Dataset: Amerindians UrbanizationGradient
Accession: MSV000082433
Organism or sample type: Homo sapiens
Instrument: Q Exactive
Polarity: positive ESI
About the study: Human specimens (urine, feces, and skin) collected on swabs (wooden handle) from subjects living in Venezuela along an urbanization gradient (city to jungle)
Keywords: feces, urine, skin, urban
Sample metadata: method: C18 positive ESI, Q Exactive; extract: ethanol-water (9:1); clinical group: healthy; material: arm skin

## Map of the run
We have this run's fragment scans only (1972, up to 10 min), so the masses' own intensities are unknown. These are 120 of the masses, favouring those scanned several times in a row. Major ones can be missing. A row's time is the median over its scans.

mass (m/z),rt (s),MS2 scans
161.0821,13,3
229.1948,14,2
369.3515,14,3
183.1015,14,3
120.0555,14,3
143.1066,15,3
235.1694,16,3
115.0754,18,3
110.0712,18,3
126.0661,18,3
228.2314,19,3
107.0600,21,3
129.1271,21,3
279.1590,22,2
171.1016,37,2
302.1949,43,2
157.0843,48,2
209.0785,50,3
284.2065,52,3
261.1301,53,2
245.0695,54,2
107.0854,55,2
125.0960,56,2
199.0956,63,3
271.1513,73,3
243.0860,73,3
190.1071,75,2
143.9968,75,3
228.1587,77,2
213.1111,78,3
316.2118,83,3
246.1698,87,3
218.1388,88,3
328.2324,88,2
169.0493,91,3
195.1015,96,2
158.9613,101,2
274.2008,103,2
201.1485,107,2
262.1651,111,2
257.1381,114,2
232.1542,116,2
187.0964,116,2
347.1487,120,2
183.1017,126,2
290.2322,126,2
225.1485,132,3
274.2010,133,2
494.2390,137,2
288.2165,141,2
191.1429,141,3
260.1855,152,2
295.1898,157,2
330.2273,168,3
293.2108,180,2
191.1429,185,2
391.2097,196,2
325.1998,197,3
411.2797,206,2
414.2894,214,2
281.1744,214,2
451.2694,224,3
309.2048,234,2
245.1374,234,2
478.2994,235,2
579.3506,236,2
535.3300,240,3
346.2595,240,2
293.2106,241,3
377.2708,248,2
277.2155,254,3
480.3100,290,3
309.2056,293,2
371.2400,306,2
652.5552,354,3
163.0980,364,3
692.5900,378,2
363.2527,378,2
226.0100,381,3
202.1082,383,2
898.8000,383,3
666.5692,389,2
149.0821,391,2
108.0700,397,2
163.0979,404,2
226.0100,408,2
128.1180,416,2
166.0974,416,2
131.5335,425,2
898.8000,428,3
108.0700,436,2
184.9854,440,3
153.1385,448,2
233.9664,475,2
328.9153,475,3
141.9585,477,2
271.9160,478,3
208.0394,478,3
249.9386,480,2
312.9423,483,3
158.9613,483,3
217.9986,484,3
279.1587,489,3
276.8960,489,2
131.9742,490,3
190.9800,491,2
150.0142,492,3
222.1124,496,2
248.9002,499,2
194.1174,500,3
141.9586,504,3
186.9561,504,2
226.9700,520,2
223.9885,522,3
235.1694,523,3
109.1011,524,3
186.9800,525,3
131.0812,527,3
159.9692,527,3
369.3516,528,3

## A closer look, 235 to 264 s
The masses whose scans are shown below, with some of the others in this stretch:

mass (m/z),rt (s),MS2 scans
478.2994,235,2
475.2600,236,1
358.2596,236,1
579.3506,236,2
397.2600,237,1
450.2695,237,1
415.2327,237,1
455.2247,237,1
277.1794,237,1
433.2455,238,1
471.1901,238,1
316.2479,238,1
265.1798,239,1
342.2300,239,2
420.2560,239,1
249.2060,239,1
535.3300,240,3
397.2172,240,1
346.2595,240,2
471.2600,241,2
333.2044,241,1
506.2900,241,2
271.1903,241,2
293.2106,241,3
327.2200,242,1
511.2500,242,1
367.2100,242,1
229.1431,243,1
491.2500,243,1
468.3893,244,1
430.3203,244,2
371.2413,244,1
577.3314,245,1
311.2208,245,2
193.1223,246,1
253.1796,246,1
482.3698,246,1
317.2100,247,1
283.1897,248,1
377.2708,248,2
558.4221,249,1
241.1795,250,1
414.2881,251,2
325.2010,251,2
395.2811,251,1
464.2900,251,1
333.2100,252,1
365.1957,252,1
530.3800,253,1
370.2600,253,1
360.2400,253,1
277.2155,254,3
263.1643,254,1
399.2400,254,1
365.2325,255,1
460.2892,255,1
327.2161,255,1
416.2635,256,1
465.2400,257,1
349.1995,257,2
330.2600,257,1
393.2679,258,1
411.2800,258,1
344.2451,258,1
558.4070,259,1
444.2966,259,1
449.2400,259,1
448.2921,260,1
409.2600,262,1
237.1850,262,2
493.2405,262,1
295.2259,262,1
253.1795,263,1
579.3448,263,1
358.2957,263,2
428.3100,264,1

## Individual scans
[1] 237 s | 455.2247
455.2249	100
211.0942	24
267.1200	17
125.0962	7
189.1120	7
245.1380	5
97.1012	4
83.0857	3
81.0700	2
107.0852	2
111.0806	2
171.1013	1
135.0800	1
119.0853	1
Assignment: Best ion formula, uncertain: C21H36NaO9+.
Peak assignments:
  m/z 81.0700 C6H9+
  m/z 83.0857 C6H11+
  m/z 97.1012 C7H13+
  m/z 107.0852 C8H11+
  m/z 111.0806 C7H11O+
  m/z 119.0853 C9H11+
  m/z 135.0800 C9H11O+
  m/z 171.1013 C9H15O3+
  m/z 189.1120 C9H17O4+
  m/z 211.0942 C9H16NaO4+
  m/z 245.1380 C12H21O5+
  m/z 267.1200 C12H20NaO5+ (loss of C9H16O4)
  m/z 455.2249 C21H36NaO9+ precursor

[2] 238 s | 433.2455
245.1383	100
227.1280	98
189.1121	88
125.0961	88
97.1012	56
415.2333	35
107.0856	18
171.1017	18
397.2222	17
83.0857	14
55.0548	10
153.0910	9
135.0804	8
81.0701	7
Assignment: Best ion formula, uncertain: C21H37O9+.
Peak assignments:
  m/z 55.0548 C4H7+
  m/z 81.0701 C6H9+
  m/z 83.0857 C6H11+
  m/z 97.1012 C7H13+
  m/z 107.0856 C8H11+
  m/z 135.0804 C9H11O+
  m/z 153.0910 C9H13O2+
  m/z 171.1017 C9H15O3+
  m/z 189.1121 C9H17O4+
  m/z 227.1280 C12H19O4+
  m/z 245.1383 C12H21O5+ (loss of C9H16O4)
  m/z 397.2222 C21H33O7+ (loss of 2 H2O)
  m/z 415.2333 C21H35O8+ (loss of H2O)

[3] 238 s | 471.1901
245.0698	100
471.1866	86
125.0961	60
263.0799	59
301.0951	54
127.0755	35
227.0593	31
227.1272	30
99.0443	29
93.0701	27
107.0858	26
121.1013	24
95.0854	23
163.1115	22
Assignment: Small ions: 107.0858 C8H11+, 95.0854 C7H11+, 93.0701 C7H9+. Formula: undetermined. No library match.

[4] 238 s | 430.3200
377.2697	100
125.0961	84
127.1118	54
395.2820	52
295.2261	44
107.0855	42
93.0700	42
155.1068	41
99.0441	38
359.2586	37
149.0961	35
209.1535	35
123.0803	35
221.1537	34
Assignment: Precursor loses H2O + NH3 to 395.2820. Small ions: 107.0855 C8H11+, 93.0700 C7H9+. Formula: undetermined. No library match.

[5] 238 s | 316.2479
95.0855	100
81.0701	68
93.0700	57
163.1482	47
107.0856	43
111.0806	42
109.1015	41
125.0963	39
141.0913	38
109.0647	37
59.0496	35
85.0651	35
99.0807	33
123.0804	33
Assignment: C17H34NO4+; most likely C17H30O4 as [M+NH4]+. No structure assigned. (p = 0.81).
Peak assignments:
  m/z 59.0496 C3H7O+
  m/z 81.0701 C6H9+
  m/z 85.0651 C5H9O+
  m/z 93.0700 C7H9+
  m/z 95.0855 C7H11+
  m/z 99.0807 C6H11O+
  m/z 107.0856 C8H11+
  m/z 109.0647 C7H9O+
  m/z 109.1015 C8H13+
  m/z 111.0806 C7H11O+
  m/z 141.0913 C8H13O2+ (loss of C9H21NO2)
  m/z 163.1482 C12H19+

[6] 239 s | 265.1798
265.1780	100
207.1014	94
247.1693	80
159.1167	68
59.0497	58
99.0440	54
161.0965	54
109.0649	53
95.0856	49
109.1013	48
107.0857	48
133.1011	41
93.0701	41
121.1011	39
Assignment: The ion is C16H25O3+. (p = 0.99).
Peak assignments:
  m/z 59.0497 C3H7O+
  m/z 93.0701 C7H9+ (loss of C9H16O3)
  m/z 95.0856 C7H11+ (loss of C9H14O3)
  m/z 99.0440 C5H7O2+ (loss of C11H18O)
  m/z 107.0857 C8H11+ (loss of C8H14O3)
  m/z 109.0649 C7H9O+ (loss of C9H16O2)
  m/z 109.1013 C8H13+ (loss of C8H12O3)
  m/z 159.1167 C12H15+ (loss of C4H10O3)
  m/z 161.0965 C11H13O+ (loss of C5H12O2)
  m/z 207.1014 C12H15O3+ (loss of C4H10)
  m/z 247.1693 C16H23O2+ (loss of H2O)
  m/z 265.1780 C16H25O3+ precursor

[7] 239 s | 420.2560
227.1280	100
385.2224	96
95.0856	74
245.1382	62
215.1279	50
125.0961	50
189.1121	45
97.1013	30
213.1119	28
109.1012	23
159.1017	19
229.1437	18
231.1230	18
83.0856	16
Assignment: Best ion formula, uncertain: C20H38NO8+.
Peak assignments:
  m/z 83.0856 C6H11+
  m/z 95.0856 C7H11+
  m/z 97.1013 C7H13+
  m/z 109.1012 C8H13+
  m/z 159.1017 C8H15O3+
  m/z 189.1121 C9H17O4+
  m/z 213.1119 C11H17O4+
  m/z 215.1279 C11H19O4+
  m/z 227.1280 C12H19O4+ (loss of C8H19NO4)
  m/z 229.1437 C12H21O4+ (loss of C8H17NO4)
  m/z 231.1230 C11H19O5+ (loss of C9H19NO3)
  m/z 245.1382 C12H21O5+ (loss of C8H17NO3)
  m/z 385.2224 C20H33O7+ (loss of H2O + NH3)

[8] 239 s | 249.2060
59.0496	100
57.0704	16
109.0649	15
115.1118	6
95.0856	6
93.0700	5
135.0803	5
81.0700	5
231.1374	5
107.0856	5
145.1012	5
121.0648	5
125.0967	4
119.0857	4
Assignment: C13H29O4+; most likely C13H28O4 as [M+H]+. No structure assigned. (p = 0.97).
Peak assignments:
  m/z 57.0704 C4H9+ (loss of C9H20O4)
  m/z 59.0496 C3H7O+ (loss of C10H22O3)
  m/z 81.0700 C6H9+
  m/z 93.0700 C7H9+
  m/z 95.0856 C7H11+
  m/z 107.0856 C8H11+
  m/z 109.0649 C7H9O+
  m/z 115.1118 C7H15O+ (loss of C6H14O3)
  m/z 119.0857 C9H11+

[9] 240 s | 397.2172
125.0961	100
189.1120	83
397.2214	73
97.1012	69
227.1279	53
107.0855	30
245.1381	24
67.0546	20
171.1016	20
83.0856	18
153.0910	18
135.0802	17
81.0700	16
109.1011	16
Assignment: Small ions: 109.1011 C8H13+, 107.0855 C8H11+, 97.1012 C7H13+, 83.0856 C6H11+, 81.0700 C6H9+, 67.0546 C5H7+. Formula: undetermined. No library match.

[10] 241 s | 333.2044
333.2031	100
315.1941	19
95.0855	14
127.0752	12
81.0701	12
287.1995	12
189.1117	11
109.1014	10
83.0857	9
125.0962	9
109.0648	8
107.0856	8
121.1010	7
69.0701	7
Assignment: Best ion formula, uncertain: C18H30NaO4+. Another ion of the same compound would help confirm this. (p = 0.88).
Peak assignments:
  m/z 69.0701 C5H9+
  m/z 81.0701 C6H9+
  m/z 83.0857 C6H11+
  m/z 95.0855 C7H11+
  m/z 107.0856 C8H11+
  m/z 109.0648 C7H9O+
  m/z 109.1014 C8H13+
  m/z 127.0752 C7H11O2+
  m/z 189.1117 C9H17O4+ (loss of C9H13Na)
  m/z 287.1995 C17H28NaO2+ (loss of CH2O2)
  m/z 315.1941 C18H28NaO3+ (loss of H2O)
  m/z 333.2031 C18H30NaO4+ precursor

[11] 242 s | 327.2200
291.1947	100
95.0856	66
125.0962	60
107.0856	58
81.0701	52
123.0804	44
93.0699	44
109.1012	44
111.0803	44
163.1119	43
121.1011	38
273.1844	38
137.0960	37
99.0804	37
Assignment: Small ions: 109.1012 C8H13+, 107.0856 C8H11+, 95.0856 C7H11+, 93.0699 C7H9+, 81.0701 C6H9+. Formula: undetermined. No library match.

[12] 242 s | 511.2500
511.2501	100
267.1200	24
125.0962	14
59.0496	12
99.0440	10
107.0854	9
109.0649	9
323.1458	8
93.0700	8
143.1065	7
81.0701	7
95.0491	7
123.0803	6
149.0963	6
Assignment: Best ion formula, uncertain: C24H40NaO10+. (p = 0.78).
Peak assignments:
  m/z 59.0496 C3H7O+
  m/z 81.0701 C6H9+
  m/z 93.0700 C7H9+
  m/z 95.0491 C6H7O+
  m/z 99.0440 C5H7O2+
  m/z 107.0854 C8H11+
  m/z 109.0649 C7H9O+
  m/z 143.1065 C8H15O2+
  m/z 149.0963 C10H13O+
  m/z 267.1200 C12H20NaO5+
  m/z 323.1458 C15H24NaO6+ (loss of C9H16O4)
  m/z 511.2501 C24H40NaO10+ precursor

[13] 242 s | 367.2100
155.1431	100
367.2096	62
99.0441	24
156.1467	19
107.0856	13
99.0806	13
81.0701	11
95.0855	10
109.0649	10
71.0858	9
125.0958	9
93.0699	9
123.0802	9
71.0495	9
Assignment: Best ion formula, uncertain: C20H31O6+. A better scan would help confirm this. (p = 0.84).
Peak assignments:
  m/z 71.0495 C4H7O+
  m/z 71.0858 C5H11+
  m/z 81.0701 C6H9+
  m/z 93.0699 C7H9+
  m/z 95.0855 C7H11+
  m/z 99.0441 C5H7O2+
  m/z 99.0806 C6H11O+
  m/z 107.0856 C8H11+
  m/z 109.0649 C7H9O+
  m/z 155.1431 C10H19O+
  m/z 367.2096 C20H31O6+ precursor

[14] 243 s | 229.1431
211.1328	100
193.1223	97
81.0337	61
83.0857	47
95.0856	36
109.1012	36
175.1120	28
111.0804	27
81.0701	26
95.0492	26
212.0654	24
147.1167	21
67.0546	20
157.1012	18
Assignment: The ion is C12H21O4+. (p = 1.00).
Peak assignments:
  m/z 67.0546 C5H7+ (loss of C7H14O4)
  m/z 81.0337 C5H5O+ (loss of C7H16O3)
  m/z 81.0701 C6H9+ (loss of C6H12O4)
  m/z 83.0857 C6H11+ (loss of C6H10O4)
  m/z 95.0492 C6H7O+ (loss of C6H14O3)
  m/z 95.0856 C7H11+ (loss of C5H10O4)
  m/z 109.1012 C8H13+ (loss of C4H8O4)
  m/z 111.0804 C7H11O+ (loss of C5H10O3)
  m/z 147.1167 C11H15+
  m/z 157.1012 C12H13+
  m/z 175.1120 C12H15O+ (loss of 3 H2O)
  m/z 193.1223 C12H17O2+ (loss of 2 H2O)
  m/z 211.1328 C12H19O3+ (loss of H2O)

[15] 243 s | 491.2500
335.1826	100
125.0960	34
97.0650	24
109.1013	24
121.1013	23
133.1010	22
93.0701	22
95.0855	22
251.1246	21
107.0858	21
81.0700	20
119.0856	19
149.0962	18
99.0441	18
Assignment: Best ion formula, uncertain: C24H35N4O7+. This spectrum alone may not be enough to confirm it. (p = 0.68).
Peak assignments:
  m/z 81.0700 C6H9+
  m/z 93.0701 C7H9+
  m/z 95.0855 C7H11+
  m/z 97.0650 C6H9O+
  m/z 99.0441 C5H7O2+
  m/z 107.0858 C8H11+
  m/z 109.1013 C8H13+
  m/z 119.0856 C9H11+
  m/z 149.0962 C10H13O+
  m/z 251.1246 C9H19N2O6+
  m/z 335.1826 C14H27N2O7+ (loss of C10H8N2)

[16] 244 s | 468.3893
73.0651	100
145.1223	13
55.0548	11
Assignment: Best ion formula, uncertain: C24H54NO7+. (p = 0.61).
Chance of each structure for C24H50O7 [M+NH4]+:
  OCCCCOCCCCOCCCCOCCCCOCCCCOCCCCO, p=49%
  not listed, p=51%
Peak assignments:
  m/z 55.0548 C4H7+
  m/z 73.0651 C4H9O+
  m/z 145.1223 C8H17O2+

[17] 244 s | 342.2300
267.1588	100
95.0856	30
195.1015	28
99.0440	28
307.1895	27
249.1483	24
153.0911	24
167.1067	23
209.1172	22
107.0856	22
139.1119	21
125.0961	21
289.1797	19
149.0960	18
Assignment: Small ions: 107.0856 C8H11+, 95.0856 C7H11+. Formula: undetermined. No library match.

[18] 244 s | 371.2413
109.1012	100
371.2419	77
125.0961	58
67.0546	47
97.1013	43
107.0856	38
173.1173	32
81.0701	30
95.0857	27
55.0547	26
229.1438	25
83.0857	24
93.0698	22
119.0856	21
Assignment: The ion is C20H35O6+. Another ion of the same compound would help confirm this. (p = 0.92).
Peak assignments:
  m/z 55.0547 C4H7+
  m/z 67.0546 C5H7+
  m/z 81.0701 C6H9+
  m/z 83.0857 C6H11+
  m/z 93.0698 C7H9+
  m/z 95.0857 C7H11+
  m/z 97.1013 C7H13+
  m/z 107.0856 C8H11+
  m/z 109.1012 C8H13+
  m/z 119.0856 C9H11+
  m/z 173.1173 C9H17O3+ (loss of C11H18O3)
  m/z 229.1438 C12H21O4+ (loss of C8H14O2)
  m/z 371.2419 C20H35O6+ precursor

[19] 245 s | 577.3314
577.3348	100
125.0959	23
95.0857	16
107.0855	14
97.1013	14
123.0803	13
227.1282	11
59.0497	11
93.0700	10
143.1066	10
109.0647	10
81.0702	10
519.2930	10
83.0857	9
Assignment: Best ion formula, uncertain: C30H50NaO9+. (p = 0.56).
Peak assignments:
  m/z 59.0497 C3H7O+
  m/z 81.0702 C6H9+
  m/z 83.0857 C6H11+
  m/z 93.0700 C7H9+
  m/z 95.0857 C7H11+
  m/z 97.1013 C7H13+
  m/z 107.0855 C8H11+
  m/z 109.0647 C7H9O+
  m/z 143.1066 C8H15O2+
  m/z 227.1282 C12H19O4+
  m/z 577.3348 C30H50NaO9+ precursor

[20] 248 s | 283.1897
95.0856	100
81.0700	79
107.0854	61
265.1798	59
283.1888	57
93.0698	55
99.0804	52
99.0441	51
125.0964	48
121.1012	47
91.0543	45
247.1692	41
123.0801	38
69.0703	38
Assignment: The ion is C16H27O4+. (p = 0.99).
Peak assignments:
  m/z 69.0703 C5H9+
  m/z 81.0700 C6H9+
  m/z 91.0543 C7H7+ (loss of C9H20O4)
  m/z 93.0698 C7H9+ (loss of C9H18O4)
  m/z 95.0856 C7H11+ (loss of C9H16O4)
  m/z 99.0441 C5H7O2+ (loss of C11H20O2)
  m/z 99.0804 C6H11O+ (loss of C10H16O3)
  m/z 107.0854 C8H11+ (loss of C8H16O4)
  m/z 247.1692 C16H23O2+ (loss of 2 H2O)
  m/z 265.1798 C16H25O3+ (loss of H2O)
  m/z 283.1888 C16H27O4+ precursor

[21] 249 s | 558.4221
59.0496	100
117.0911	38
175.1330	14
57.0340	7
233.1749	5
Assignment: Best structure, with high confidence: PPG (9), CC(O)COC(C)COC(C)COC(C)COC(C)COC(C)COC(C)COC(C)COC(C)CO (C27H56O10, [M+NH4]+). (p = 0.91). Likely class: Organooxygen compounds.
Chance of each structure for C27H56O10 [M+NH4]+:
  PPG (9), CC(O)COC(C)COC(C)COC(C)COC(C)COC(C)COC(C)COC(C)COC(C)CO, p=91%
  not listed, p=9%
Peak assignments:
  m/z 57.0340 C3H5O+
  m/z 59.0496 C3H7O+
  m/z 117.0911 C6H13O2+
  m/z 175.1330 C9H19O3+
  m/z 233.1749 C12H25O4+

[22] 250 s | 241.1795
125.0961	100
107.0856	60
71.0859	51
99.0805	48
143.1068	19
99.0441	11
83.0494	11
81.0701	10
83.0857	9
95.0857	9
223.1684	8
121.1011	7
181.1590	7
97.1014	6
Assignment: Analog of FA 18:3;O; mass difference -54.0470, -C4H6. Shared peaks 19, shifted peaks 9. Ion C14H25O3+, neutral C14H24O3. The link is tentative.
Peak assignments:
  m/z 71.0859 C5H11+ (loss of C9H14O3)
  m/z 81.0701 C6H9+ (loss of C8H16O3)
  m/z 83.0494 C5H7O+ (loss of C9H18O2)
  m/z 83.0857 C6H11+ (loss of C8H14O3)
  m/z 95.0857 C7H11+ (loss of C7H14O3)
  m/z 97.1014 C7H13+ (loss of C7H12O3)
  m/z 99.0805 C6H11O+ (loss of C8H14O2)
  m/z 107.0856 C8H11+ (loss of C6H14O3)
  m/z 223.1684 C14H23O2+ (loss of H2O)

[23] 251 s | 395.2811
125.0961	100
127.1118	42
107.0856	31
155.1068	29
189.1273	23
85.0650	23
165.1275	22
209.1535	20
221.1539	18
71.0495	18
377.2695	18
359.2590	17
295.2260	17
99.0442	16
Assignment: The ion is C23H39O5+. (p = 0.98).
Peak assignments:
  m/z 71.0495 C4H7O+
  m/z 85.0650 C5H9O+
  m/z 99.0442 C5H7O2+
  m/z 107.0856 C8H11+
  m/z 127.1118 C8H15O+
  m/z 155.1068 C9H15O2+
  m/z 165.1275 C11H17O+
  m/z 189.1273 C13H17O+
  m/z 209.1535 C13H21O2+ (loss of C10H18O3)
  m/z 221.1539 C14H21O2+ (loss of C9H18O3)
  m/z 295.2260 C18H31O3+ (loss of C5H8O2)
  m/z 359.2590 C23H35O3+ (loss of 2 H2O)
  m/z 377.2695 C23H37O4+ (loss of H2O)

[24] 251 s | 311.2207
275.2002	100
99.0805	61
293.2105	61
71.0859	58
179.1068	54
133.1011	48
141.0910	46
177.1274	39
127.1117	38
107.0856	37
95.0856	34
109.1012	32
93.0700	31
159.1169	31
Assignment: The ion is C18H31O4+. (p = 1.00).
Peak assignments:
  m/z 71.0859 C5H11+
  m/z 93.0700 C7H9+
  m/z 95.0856 C7H11+
  m/z 99.0805 C6H11O+
  m/z 107.0856 C8H11+
  m/z 109.1012 C8H13+
  m/z 127.1117 C8H15O+ (loss of C10H16O3)
  m/z 141.0910 C8H13O2+ (loss of C10H18O2)
  m/z 159.1169 C12H15+
  m/z 177.1274 C12H17O+ (loss of C6H14O3)
  m/z 179.1068 C11H15O2+ (loss of C7H16O2)
  m/z 275.2002 C18H27O2+ (loss of 2 H2O)
  m/z 293.2105 C18H29O3+ (loss of H2O)

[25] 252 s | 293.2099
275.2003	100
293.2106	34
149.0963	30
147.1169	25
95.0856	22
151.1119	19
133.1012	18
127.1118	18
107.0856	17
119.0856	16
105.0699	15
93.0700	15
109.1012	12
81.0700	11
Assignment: The ion is C18H29O3+. (p = 1.00). Likely class: Fatty Acyls.
Peak assignments:
  m/z 81.0700 C6H9+
  m/z 93.0700 C7H9+
  m/z 95.0856 C7H11+ (loss of C11H18O3)
  m/z 105.0699 C8H9+ (loss of C10H20O3)
  m/z 107.0856 C8H11+ (loss of C10H18O3)
  m/z 109.1012 C8H13+ (loss of C10H16O3)
  m/z 119.0856 C9H11+ (loss of C9H18O3)
  m/z 127.1118 C8H15O+ (loss of C10H14O2)
  m/z 147.1169 C11H15+ (loss of C7H14O3)
  m/z 149.0963 C10H13O+ (loss of C8H16O2)
  m/z 151.1119 C10H15O+ (loss of C8H14O2)
  m/z 275.2003 C18H27O2+ (loss of H2O)
  m/z 293.2106 C18H29O3+ precursor

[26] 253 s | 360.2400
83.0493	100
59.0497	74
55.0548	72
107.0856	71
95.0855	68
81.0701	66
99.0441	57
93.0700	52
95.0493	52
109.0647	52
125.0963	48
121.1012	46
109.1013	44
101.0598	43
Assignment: C18H34NO6+; most likely C18H30O6 as [M+NH4]+. No structure assigned. (p = 0.94).
Peak assignments:
  m/z 55.0548 C4H7+
  m/z 59.0497 C3H7O+
  m/z 81.0701 C6H9+
  m/z 83.0493 C5H7O+
  m/z 93.0700 C7H9+
  m/z 95.0493 C6H7O+
  m/z 95.0855 C7H11+
  m/z 99.0441 C5H7O2+
  m/z 101.0598 C5H9O2+
  m/z 107.0856 C8H11+
  m/z 109.0647 C7H9O+
  m/z 109.1013 C8H13+

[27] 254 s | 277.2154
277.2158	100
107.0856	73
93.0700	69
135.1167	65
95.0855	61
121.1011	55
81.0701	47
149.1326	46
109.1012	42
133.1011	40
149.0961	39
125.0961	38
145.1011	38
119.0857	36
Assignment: The ion is C18H29O2+. (p = 1.00). Likely class: Prenol lipids.
Peak assignments:
  m/z 81.0701 C6H9+ (loss of C12H20O2)
  m/z 93.0700 C7H9+ (loss of C11H20O2)
  m/z 95.0855 C7H11+ (loss of C11H18O2)
  m/z 107.0856 C8H11+ (loss of C10H18O2)
  m/z 109.1012 C8H13+ (loss of C10H16O2)
  m/z 119.0857 C9H11+ (loss of C9H18O2)
  m/z 135.1167 C10H15+ (loss of C8H14O2)
  m/z 145.1011 C11H13+ (loss of C7H16O2)
  m/z 149.0961 C10H13O+ (loss of C8H16O)
  m/z 149.1326 C11H17+ (loss of C7H12O2)
  m/z 277.2158 C18H29O2+ precursor

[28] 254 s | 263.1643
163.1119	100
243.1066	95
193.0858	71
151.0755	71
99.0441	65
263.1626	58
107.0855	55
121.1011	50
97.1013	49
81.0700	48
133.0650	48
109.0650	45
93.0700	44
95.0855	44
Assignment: The ion is C16H23O3+. (p = 1.00).
Peak assignments:
  m/z 81.0700 C6H9+ (loss of C10H14O3)
  m/z 93.0700 C7H9+ (loss of C9H14O3)
  m/z 95.0855 C7H11+ (loss of C9H12O3)
  m/z 97.1013 C7H13+ (loss of C9H10O3)
  m/z 99.0441 C5H7O2+ (loss of C11H16O)
  m/z 107.0855 C8H11+ (loss of C8H12O3)
  m/z 109.0650 C7H9O+ (loss of C9H14O2)
  m/z 133.0650 C9H9O+ (loss of C7H14O2)
  m/z 151.0755 C9H11O2+ (loss of C7H12O)
  m/z 163.1119 C11H15O+ (loss of C5H8O2)
  m/z 193.0858 C11H13O3+ (loss of C5H10)
  m/z 263.1626 C16H23O3+ precursor

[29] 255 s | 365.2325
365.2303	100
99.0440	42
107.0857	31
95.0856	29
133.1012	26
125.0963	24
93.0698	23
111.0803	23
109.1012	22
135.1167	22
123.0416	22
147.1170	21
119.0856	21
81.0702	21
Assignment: Best ion formula, uncertain: C21H33O5+. (p = 0.81).
Peak assignments:
  m/z 81.0702 C6H9+
  m/z 93.0698 C7H9+
  m/z 95.0856 C7H11+
  m/z 99.0440 C5H7O2+
  m/z 107.0857 C8H11+
  m/z 109.1012 C8H13+
  m/z 111.0803 C7H11O+
  m/z 119.0856 C9H11+
  m/z 135.1167 C10H15+
  m/z 147.1170 C11H15+
  m/z 365.2303 C21H33O5+ precursor

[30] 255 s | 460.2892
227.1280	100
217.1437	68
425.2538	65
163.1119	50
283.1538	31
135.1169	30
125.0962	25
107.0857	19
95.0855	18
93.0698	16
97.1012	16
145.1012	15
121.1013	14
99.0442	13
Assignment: C23H42NO8+; most likely C23H38O8 as [M+NH4]+. No structure assigned. (p = 0.99).
Peak assignments:
  m/z 93.0698 C7H9+
  m/z 95.0855 C7H11+
  m/z 97.1012 C7H13+
  m/z 99.0442 C5H7O2+
  m/z 107.0857 C8H11+
  m/z 135.1169 C10H15+
  m/z 145.1012 C11H13+
  m/z 163.1119 C11H15O+
  m/z 217.1437 C11H21O4+
  m/z 227.1280 C12H19O4+
  m/z 283.1538 C15H23O5+ (loss of C8H19NO3)
  m/z 425.2538 C23H37O7+ (loss of H2O + NH3)

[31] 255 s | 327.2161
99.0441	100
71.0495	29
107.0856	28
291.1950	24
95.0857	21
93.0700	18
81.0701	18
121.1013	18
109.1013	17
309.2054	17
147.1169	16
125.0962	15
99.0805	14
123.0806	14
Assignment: C18H31O5+; most likely C18H30O5 as [M+H]+. No structure assigned. (p = 0.81).
Peak assignments:
  m/z 71.0495 C4H7O+
  m/z 81.0701 C6H9+
  m/z 93.0700 C7H9+
  m/z 95.0857 C7H11+
  m/z 99.0441 C5H7O2+
  m/z 99.0805 C6H11O+
  m/z 107.0856 C8H11+
  m/z 109.1013 C8H13+
  m/z 147.1169 C11H15+ (loss of C7H16O5)
  m/z 291.1950 C18H27O3+ (loss of 2 H2O)
  m/z 309.2054 C18H29O4+ (loss of H2O)

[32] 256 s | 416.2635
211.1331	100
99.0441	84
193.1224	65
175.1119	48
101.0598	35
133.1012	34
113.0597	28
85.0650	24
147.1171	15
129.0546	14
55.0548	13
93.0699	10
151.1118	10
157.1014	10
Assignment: C21H38NO7+; most likely C21H34O7 as [M+NH4]+. No structure assigned. (p = 0.97).
Peak assignments:
  m/z 55.0548 C4H7+
  m/z 85.0650 C5H9O+
  m/z 93.0699 C7H9+
  m/z 99.0441 C5H7O2+
  m/z 101.0598 C5H9O2+
  m/z 113.0597 C6H9O2+
  m/z 129.0546 C6H9O3+
  m/z 147.1171 C11H15+
  m/z 151.1118 C10H15O+
  m/z 157.1014 C12H13+
  m/z 175.1119 C12H15O+
  m/z 193.1224 C12H17O2+
  m/z 211.1331 C12H19O3+

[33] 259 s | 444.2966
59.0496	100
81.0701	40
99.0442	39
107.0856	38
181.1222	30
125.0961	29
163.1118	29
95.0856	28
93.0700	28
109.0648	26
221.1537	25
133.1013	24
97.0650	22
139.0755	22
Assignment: C23H42NO7+; most likely C23H38O7 as [M+NH4]+. No structure assigned. (p = 0.94).
Peak assignments:
  m/z 59.0496 C3H7O+
  m/z 81.0701 C6H9+
  m/z 93.0700 C7H9+
  m/z 95.0856 C7H11+
  m/z 97.0650 C6H9O+
  m/z 99.0442 C5H7O2+
  m/z 107.0856 C8H11+
  m/z 109.0648 C7H9O+
  m/z 139.0755 C8H11O2+
  m/z 163.1118 C11H15O+
  m/z 181.1222 C11H17O2+
  m/z 221.1537 C14H21O2+

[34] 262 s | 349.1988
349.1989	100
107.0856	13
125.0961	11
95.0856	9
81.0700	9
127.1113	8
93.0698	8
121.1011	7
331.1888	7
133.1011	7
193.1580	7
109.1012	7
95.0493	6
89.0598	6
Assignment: Appears at about the same time as scan 31, and together they fit one molecule, C18H30O5, as [M+H]+ there and [M+Na]+ here. So this ion is probably C18H30NaO5+.
Peak assignments:
  m/z 81.0700 C6H9+
  m/z 93.0698 C7H9+
  m/z 95.0493 C6H7O+
  m/z 95.0856 C7H11+
  m/z 107.0856 C8H11+
  m/z 109.1012 C8H13+
  m/z 127.1113 C8H15O+
  m/z 193.1580 C13H21O+ (loss of C5H9NaO4)
  m/z 331.1888 C18H28NaO4+ (loss of H2O)
  m/z 349.1989 C18H30NaO5+ precursor

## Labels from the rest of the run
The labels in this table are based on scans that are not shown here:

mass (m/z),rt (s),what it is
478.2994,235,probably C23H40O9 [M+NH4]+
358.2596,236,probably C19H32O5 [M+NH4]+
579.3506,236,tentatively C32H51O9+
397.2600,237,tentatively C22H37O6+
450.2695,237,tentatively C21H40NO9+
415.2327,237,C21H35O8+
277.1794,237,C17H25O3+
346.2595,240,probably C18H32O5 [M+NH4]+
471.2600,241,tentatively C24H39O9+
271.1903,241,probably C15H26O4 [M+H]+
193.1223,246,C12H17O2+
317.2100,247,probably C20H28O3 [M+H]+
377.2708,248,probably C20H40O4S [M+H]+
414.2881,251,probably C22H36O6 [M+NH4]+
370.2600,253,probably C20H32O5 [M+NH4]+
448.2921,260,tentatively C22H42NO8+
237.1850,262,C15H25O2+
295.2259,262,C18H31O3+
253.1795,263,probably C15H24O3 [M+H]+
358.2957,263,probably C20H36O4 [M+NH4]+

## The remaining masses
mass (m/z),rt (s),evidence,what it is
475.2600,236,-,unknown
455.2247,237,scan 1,tentatively C21H36NaO9+
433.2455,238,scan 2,tentatively C21H37O9+
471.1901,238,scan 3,unknown
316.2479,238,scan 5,probably C17H30O4 [M+NH4]+
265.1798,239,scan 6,C16H25O3+
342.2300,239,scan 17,unknown
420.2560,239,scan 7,tentatively C20H38NO8+
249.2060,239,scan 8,probably C13H28O4 [M+H]+
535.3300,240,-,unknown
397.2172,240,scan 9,unknown
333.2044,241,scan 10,tentatively C18H30NaO4+
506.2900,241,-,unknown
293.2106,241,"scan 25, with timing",probably [M+H-2H2O]+ of the molecule that gives 346.2595 (C18H32O5)
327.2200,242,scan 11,unknown
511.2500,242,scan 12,tentatively C24H40NaO10+
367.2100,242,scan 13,tentatively C20H31O6+
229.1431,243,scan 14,C12H21O4+
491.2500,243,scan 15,tentatively C24H35N4O7+
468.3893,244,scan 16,tentatively C24H54NO7+
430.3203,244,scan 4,unknown
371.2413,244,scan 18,probably C20H35O6+
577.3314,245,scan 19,tentatively C30H50NaO9+
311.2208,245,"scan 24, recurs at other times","C18H31O4+ (perhaps background, or a peak's tail)"
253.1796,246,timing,probably [M+H-H2O]+ of the molecule that gives 271.1903 (C15H26O4)
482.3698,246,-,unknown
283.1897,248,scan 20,C16H27O4+
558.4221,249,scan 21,"PPG (9), C27H56O10 [M+NH4]+, usually a lab contaminant"
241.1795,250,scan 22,C14H25O3+
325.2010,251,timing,probably [M+H-H2O]+ of the molecule that gives 360.2400 (C18H30O6)
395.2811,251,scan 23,C23H39O5+
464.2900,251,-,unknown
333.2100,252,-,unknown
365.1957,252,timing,probably [M+Na]+ of the molecule that gives 360.2400 (C18H30O6)
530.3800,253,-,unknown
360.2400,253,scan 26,probably C18H30O6 [M+NH4]+
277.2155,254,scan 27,C18H29O2+
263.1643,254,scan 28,C16H23O3+
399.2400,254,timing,probably [M+H]+ of the molecule that gives 416.2635 (C21H34O7)
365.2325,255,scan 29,tentatively C21H33O5+
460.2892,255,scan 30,probably C23H38O8 [M+NH4]+
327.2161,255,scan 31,probably C18H30O5 [M+H]+
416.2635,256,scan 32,probably C21H34O7 [M+NH4]+
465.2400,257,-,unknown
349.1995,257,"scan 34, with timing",probably [M+Na]+ of the molecule that gives 327.2161 (C18H30O5)
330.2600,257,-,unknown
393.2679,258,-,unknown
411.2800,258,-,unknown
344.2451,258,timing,probably [M+NH4]+ of the molecule that gives 327.2161 (C18H30O5)
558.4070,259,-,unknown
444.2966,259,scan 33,probably C23H38O7 [M+NH4]+
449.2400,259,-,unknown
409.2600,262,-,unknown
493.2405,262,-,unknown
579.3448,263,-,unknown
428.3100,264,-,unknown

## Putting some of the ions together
- At 240 s, 2 masses probably come from one molecule, C18H32O5: 346.2595 [M+NH4]+ and 293.2106 [M+H-2H2O]+.
- At 241 s, 2 masses probably come from one molecule, C15H26O4: 271.1903 [M+H]+ and 253.1796 [M+H-H2O]+.
- At 253 s, 3 masses probably come from one molecule, C18H30O6: 360.2400 [M+NH4]+, 365.1957 [M+Na]+ and 325.2010 [M+H-H2O]+.
- At 255 s, 3 masses probably come from one molecule, C18H30O5: 327.2161 [M+H]+, 349.1995 [M+Na]+ and 344.2451 [M+NH4]+.
- At 256 s, 2 masses probably come from one molecule, C21H34O7: 416.2635 [M+NH4]+ and 399.2400 [M+H]+.